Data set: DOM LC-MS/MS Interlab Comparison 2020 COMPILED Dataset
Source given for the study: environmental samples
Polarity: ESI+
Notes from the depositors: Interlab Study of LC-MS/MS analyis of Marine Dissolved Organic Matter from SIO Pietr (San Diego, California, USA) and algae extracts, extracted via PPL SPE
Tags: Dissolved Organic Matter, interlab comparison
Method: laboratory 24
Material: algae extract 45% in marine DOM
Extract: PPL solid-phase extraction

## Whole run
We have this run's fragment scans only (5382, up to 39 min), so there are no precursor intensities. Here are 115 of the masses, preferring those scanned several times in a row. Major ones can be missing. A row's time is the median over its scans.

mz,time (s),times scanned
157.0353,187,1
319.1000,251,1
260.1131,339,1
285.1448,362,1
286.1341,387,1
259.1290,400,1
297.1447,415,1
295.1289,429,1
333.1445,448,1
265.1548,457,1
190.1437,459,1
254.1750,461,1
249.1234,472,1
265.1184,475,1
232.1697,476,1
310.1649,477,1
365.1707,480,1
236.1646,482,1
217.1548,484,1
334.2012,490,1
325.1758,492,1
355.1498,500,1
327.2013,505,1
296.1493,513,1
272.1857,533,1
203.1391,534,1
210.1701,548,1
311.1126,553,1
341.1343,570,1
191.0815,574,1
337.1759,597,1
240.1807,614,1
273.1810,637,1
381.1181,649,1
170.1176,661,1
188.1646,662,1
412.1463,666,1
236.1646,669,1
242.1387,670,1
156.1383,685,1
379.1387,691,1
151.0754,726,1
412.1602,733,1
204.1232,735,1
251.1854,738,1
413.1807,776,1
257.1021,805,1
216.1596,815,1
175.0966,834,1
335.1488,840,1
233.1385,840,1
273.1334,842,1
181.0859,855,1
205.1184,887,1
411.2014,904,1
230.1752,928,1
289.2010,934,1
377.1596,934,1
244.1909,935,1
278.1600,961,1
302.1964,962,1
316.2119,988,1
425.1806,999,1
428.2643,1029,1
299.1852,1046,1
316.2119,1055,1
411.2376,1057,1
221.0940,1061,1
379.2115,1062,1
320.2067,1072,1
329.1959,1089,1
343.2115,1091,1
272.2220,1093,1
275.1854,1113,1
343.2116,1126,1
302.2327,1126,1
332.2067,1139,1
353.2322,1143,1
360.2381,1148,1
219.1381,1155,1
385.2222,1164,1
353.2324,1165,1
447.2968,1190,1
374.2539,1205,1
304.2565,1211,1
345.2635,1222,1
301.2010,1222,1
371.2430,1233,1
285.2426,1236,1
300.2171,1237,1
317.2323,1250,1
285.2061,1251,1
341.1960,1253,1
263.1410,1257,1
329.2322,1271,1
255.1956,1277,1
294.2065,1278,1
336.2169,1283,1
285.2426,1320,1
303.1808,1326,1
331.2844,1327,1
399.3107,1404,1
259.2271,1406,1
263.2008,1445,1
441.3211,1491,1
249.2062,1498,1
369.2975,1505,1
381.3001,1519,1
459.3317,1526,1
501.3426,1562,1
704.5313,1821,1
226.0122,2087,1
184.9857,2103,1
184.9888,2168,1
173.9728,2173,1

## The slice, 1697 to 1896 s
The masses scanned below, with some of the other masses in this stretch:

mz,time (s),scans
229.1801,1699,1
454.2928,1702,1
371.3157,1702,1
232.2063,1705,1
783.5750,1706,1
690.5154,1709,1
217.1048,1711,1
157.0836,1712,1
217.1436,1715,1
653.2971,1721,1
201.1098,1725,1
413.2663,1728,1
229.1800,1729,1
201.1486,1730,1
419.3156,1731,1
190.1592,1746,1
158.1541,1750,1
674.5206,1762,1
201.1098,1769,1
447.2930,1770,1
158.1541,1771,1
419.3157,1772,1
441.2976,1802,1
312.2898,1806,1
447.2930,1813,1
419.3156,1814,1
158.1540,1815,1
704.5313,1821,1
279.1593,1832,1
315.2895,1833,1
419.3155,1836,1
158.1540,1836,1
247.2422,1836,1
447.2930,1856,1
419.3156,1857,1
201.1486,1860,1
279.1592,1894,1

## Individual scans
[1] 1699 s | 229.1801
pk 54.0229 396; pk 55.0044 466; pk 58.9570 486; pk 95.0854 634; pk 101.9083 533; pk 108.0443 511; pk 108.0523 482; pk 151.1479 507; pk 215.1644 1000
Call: Tentative composition C13H25O3+.

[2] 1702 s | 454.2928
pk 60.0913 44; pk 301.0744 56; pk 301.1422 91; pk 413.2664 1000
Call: Tentative composition C21H45NO7P+. Confidence 0.89.
Annotated peaks: 301.1422 = C11H26O7P+; 413.2664 = C19H42O7P+ (loss of C2H3N)

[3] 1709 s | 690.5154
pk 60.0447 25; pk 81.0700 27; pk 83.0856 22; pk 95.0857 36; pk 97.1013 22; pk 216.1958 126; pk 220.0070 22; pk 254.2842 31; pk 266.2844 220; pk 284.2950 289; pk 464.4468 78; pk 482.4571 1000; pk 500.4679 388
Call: Probably HexCer 31:1;O4, C37H71NO10, as [M+H]+. Confidence 0.80.
Annotated peaks: 216.1958 = C12H26NO2+; 266.2844 = C18H36N+; 284.2950 = C18H38NO+; 464.4468 = C30H58NO2+; 482.4571 = C30H60NO3+; 500.4679 = C30H62NO4+

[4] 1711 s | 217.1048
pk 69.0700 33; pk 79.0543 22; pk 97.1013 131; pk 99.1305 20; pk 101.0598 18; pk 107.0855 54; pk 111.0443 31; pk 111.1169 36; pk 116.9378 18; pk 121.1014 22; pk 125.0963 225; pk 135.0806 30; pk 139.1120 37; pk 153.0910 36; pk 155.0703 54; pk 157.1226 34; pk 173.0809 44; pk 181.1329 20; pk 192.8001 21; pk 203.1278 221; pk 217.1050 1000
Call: Fragments with one fitting formula: 173.0809 C8H13O4+, 107.0855 C8H11+, 79.0543 C6H7+.

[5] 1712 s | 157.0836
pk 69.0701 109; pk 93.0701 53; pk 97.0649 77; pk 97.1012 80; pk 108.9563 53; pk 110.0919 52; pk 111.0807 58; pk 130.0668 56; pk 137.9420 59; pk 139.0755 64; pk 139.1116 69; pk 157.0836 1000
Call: Tentative composition C6H14NaO3+. This spectrum alone may not be enough to confirm it.

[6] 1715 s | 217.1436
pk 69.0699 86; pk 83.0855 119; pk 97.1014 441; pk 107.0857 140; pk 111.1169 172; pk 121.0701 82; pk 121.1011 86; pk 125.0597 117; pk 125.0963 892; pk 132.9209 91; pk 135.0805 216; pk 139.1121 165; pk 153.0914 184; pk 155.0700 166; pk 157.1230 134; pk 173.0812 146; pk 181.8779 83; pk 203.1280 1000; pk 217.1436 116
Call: Tentatively Dimethyl azelate, COC(=O)CCCCCCCC(=O)OC or a related isomer (C11H20O4, [M+H]+). Confidence 0.52.
Ranked candidates for C11H20O4 [M+H]+: Dimethyl azelate, COC(=O)CCCCCCCC(=O)OC (0.39); 10-Methoxy-10-oxodecanoic acid, COC(=O)CCCCCCCCC(=O)O (0.04); none of these (0.57)
Annotated peaks: 69.0699 = C5H9+; 83.0855 = C6H11+; 97.1014 = C7H13+; 107.0857 = C8H11+; 111.1169 = C8H15+; 121.1011 = C9H13+; 125.0963 = C8H13O+ (loss of C3H8O3); 135.0805 = C9H11O+; 139.1121 = C9H15O+ (loss of C2H6O3); 153.0914 = C9H13O2+; 155.0700 = C8H11O3+; 157.1230 = C9H17O2+ (loss of C2H4O2); 173.0812 = C8H13O4+ (loss of C3H8); 203.1280 = C10H19O4+ (loss of CH2); 217.1436 = C11H21O4+ (precursor)

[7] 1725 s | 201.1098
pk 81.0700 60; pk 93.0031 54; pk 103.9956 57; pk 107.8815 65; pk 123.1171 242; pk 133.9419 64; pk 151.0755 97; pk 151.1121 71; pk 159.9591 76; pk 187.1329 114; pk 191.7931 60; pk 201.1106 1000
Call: Tentative composition C8H18NaO4+. This scan alone may not settle the call.

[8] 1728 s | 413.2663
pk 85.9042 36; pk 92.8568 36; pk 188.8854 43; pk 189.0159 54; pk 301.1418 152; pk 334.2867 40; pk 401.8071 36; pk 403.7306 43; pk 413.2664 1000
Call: Tentatively Diisooctyl phthalate, CC(C)CCCCCOC(=O)c1ccccc1C(=O)OCCCCCC(C)C or a related isomer (C24H38O4, [M+Na]+). Confidence 0.52. Class: Benzene and substituted derivatives.
Annotated peaks: 189.0159 = C8H6NaO4+; 301.1418 = C16H22NaO4+; 334.2867 = C22H38O2+•; 413.2664 = C24H38NaO4+ (precursor)

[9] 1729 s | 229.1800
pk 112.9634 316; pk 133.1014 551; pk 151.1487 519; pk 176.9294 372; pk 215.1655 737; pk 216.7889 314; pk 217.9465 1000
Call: Tentative composition C13H25O3+.

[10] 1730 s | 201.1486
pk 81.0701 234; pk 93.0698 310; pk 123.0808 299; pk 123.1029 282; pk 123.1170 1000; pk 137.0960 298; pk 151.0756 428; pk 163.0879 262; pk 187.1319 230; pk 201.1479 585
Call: Tentative composition C11H21O3+. Confidence 0.80.
Annotated peaks: 81.0701 = C6H9+; 93.0698 = C7H9+; 123.0808 = C8H11O+; 123.1170 = C9H15+ (loss of C2H6O3); 137.0960 = C9H13O+; 201.1479 = C11H21O3+ (precursor)

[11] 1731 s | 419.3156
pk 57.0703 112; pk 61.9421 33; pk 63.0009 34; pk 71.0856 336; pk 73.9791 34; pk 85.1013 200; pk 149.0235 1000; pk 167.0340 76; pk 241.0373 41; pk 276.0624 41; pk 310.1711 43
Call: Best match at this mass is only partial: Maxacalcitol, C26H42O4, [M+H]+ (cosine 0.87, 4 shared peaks). Formula candidates: C26H43O4+, score 0.86. Under C26H43O4+: fragment formulas: 167.0340 C8H7O4+, 149.0235 C8H5O3+, 85.1013 C6H13+, 71.0856 C5H11+, 57.0703 C4H9+.

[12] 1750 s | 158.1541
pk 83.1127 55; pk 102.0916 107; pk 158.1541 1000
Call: Ion C9H20NO+, likely [M+H]+ of C9H19NO; structure open. This scan alone may not settle the call. Confidence 0.91.
Annotated peaks: 102.0916 = C5H12NO+ (loss of C4H8); 158.1541 = C9H20NO+ (precursor)

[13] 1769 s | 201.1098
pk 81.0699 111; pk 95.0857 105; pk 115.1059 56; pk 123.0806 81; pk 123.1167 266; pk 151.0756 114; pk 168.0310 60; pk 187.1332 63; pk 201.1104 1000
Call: Tentative composition C8H18NaO4+. This spectrum alone may not be enough to confirm it.

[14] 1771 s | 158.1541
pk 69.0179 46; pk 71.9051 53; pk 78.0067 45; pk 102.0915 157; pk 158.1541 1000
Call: Ion C9H20NO+, likely [M+H]+ of C9H19NO; structure open. Confidence 0.90.
Annotated peaks: 102.0915 = C5H12NO+ (loss of C4H8); 158.1541 = C9H20NO+ (precursor)

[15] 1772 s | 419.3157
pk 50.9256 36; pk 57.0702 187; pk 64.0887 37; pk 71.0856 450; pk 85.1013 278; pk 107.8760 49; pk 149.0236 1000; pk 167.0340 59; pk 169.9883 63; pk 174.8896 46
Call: Formula candidates: C26H43O4+, score 0.86. Under C26H43O4+: fragment formulas: 167.0340 C8H7O4+, 149.0236 C8H5O3+, 85.1013 C6H13+, 71.0856 C5H11+, 57.0702 C4H9+.

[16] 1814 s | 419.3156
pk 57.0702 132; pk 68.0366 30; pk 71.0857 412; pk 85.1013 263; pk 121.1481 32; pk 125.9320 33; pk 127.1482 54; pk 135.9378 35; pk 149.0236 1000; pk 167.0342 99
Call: Precursor ion composition C26H43O4+; no structure assigned.
Annotated peaks: 57.0702 = C4H9+; 71.0857 = C5H11+; 85.1013 = C6H13+; 127.1482 = C9H19+; 149.0236 = C8H5O3+; 167.0342 = C8H7O4+

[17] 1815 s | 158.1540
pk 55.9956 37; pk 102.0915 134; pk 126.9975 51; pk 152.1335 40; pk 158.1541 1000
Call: Ion C9H20NO+, likely [M+H]+ of C9H19NO; structure open. Confidence 0.90.
Annotated peaks: 102.0915 = C5H12NO+ (loss of C4H8); 158.1541 = C9H20NO+ (precursor)

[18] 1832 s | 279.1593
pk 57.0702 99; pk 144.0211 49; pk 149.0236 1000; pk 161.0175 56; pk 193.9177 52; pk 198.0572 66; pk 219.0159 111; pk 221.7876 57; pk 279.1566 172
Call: Ion C16H23O4+, likely [M+H]+ of C16H22O4; structure open. Confidence 0.96. Class: Benzene and substituted derivatives.
Annotated peaks: 57.0702 = C4H9+; 149.0236 = C8H5O3+; 279.1566 = C16H23O4+ (precursor)

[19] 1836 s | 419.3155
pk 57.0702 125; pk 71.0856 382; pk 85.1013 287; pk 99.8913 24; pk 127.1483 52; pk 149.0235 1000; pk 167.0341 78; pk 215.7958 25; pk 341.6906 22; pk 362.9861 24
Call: Level 4: C26H43O4+.
Annotated peaks: 57.0702 = C4H9+; 71.0856 = C5H11+; 85.1013 = C6H13+; 127.1483 = C9H19+; 149.0235 = C8H5O3+; 167.0341 = C8H7O4+

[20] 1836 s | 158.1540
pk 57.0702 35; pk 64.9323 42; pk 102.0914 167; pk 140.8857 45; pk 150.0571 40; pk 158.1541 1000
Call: Ion C9H20NO+, likely [M+H]+ of C9H19NO; structure open. Confidence 0.91.
Ranked candidates for C9H19NO [M+H]+: N,N-dibutylformamide, CCCCN(C=O)CCCC (0.28); N-tert-butyl-2,2-dimethylpropanamide, CC(C)(C)NC(=O)C(C)(C)C (0.04); none of these (0.68)
Annotated peaks: 57.0702 = C4H9+; 102.0914 = C5H12NO+ (loss of C4H8); 158.1541 = C9H20NO+ (precursor)

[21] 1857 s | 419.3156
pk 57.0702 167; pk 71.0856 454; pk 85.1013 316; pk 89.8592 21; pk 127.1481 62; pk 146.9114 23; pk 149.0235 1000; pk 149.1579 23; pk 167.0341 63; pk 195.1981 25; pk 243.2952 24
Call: Formula only (level 4): ion C26H43O4+; adduct uncertain.
Annotated peaks: 57.0702 = C4H9+; 71.0856 = C5H11+; 85.1013 = C6H13+; 127.1481 = C9H19+; 149.0235 = C8H5O3+; 167.0341 = C8H7O4+

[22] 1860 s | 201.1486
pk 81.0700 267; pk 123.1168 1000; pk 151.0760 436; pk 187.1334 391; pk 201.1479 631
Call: Ion formula C11H21O3+; adduct and structure open. Confidence 0.96.
Annotated peaks: 81.0700 = C6H9+; 123.1168 = C9H15+ (loss of C2H6O3); 187.1334 = C10H19O3+ (loss of CH2); 201.1479 = C11H21O3+ (precursor)

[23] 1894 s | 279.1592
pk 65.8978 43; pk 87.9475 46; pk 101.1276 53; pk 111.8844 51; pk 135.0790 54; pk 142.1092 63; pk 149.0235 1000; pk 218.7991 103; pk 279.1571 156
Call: Ion C16H23O4+, likely [M+H]+ of C16H22O4; structure open. Confidence 0.95. Class: Benzene and substituted derivatives.
Ranked candidates for C16H22O4 [M+H]+: Dibutyl phthalate, CCCCOC(=O)c1ccccc1C(=O)OCCCC (0.14); Octyl hydrogen phthalate, CCCCCCCCOC(=O)c1ccccc1C(=O)O (0.06); Diisobutyl phthalate, CC(C)COC(=O)c1ccccc1C(=O)OCC(C)C (0.05); none of these (0.75)
Annotated peaks: 149.0235 = C8H5O3+; 279.1571 = C16H23O4+ (precursor)

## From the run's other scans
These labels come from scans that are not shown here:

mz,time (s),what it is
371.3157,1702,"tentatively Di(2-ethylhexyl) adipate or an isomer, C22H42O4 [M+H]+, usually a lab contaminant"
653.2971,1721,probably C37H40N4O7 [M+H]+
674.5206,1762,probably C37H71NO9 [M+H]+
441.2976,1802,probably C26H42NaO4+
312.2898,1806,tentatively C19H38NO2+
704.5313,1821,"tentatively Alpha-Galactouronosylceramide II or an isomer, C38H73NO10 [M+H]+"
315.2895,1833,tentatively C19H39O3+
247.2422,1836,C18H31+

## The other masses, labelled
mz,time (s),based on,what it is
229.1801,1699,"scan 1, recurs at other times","tentatively C13H25O3+ (perhaps background, or a peak's tail)"
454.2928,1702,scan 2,tentatively C21H45NO7P+
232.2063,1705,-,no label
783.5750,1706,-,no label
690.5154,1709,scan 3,"likely HexCer 31:1;O4, C37H71NO10 [M+H]+"
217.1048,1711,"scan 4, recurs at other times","no label (perhaps background, or a peak's tail)"
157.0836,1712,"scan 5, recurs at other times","tentatively C6H14NaO3+ (perhaps background, or a peak's tail)"
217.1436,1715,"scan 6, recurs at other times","tentatively Dimethyl azelate or an isomer, C11H20O4 [M+H]+ (perhaps background, or a peak's tail)"
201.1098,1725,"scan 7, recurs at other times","tentatively C8H18NaO4+ (perhaps background, or a peak's tail)"
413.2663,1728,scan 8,"tentatively Diisooctyl phthalate or an isomer, C24H38O4 [M+Na]+, usually a lab contaminant"
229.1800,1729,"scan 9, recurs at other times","tentatively C13H25O3+ (perhaps background, or a peak's tail)"
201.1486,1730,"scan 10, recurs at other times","tentatively C11H21O3+ (perhaps background, or a peak's tail)"
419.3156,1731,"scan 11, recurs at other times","no label (perhaps background, or a peak's tail)"
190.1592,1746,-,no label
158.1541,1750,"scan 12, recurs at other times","probably C9H19NO [M+H]+ (perhaps background, or a peak's tail)"
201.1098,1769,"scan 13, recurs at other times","tentatively C8H18NaO4+ (perhaps background, or a peak's tail)"
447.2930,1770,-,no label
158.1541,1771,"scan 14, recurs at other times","probably C9H19NO [M+H]+ (perhaps background, or a peak's tail)"
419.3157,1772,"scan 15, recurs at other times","no label (perhaps background, or a peak's tail)"
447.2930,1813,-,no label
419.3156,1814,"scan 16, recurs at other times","C26H43O4+ (perhaps background, or a peak's tail)"
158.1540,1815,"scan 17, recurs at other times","probably C9H19NO [M+H]+ (perhaps background, or a peak's tail)"
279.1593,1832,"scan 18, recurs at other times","probably C16H22O4 [M+H]+ (perhaps background, or a peak's tail)"
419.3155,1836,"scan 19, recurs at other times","C26H43O4+ (perhaps background, or a peak's tail)"
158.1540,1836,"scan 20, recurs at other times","probably C9H19NO [M+H]+ (perhaps background, or a peak's tail)"
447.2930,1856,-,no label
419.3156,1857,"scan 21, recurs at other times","C26H43O4+ (perhaps background, or a peak's tail)"
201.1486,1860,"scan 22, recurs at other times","C11H21O3+ (perhaps background, or a peak's tail)"
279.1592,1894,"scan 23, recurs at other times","probably C16H22O4 [M+H]+ (perhaps background, or a peak's tail)"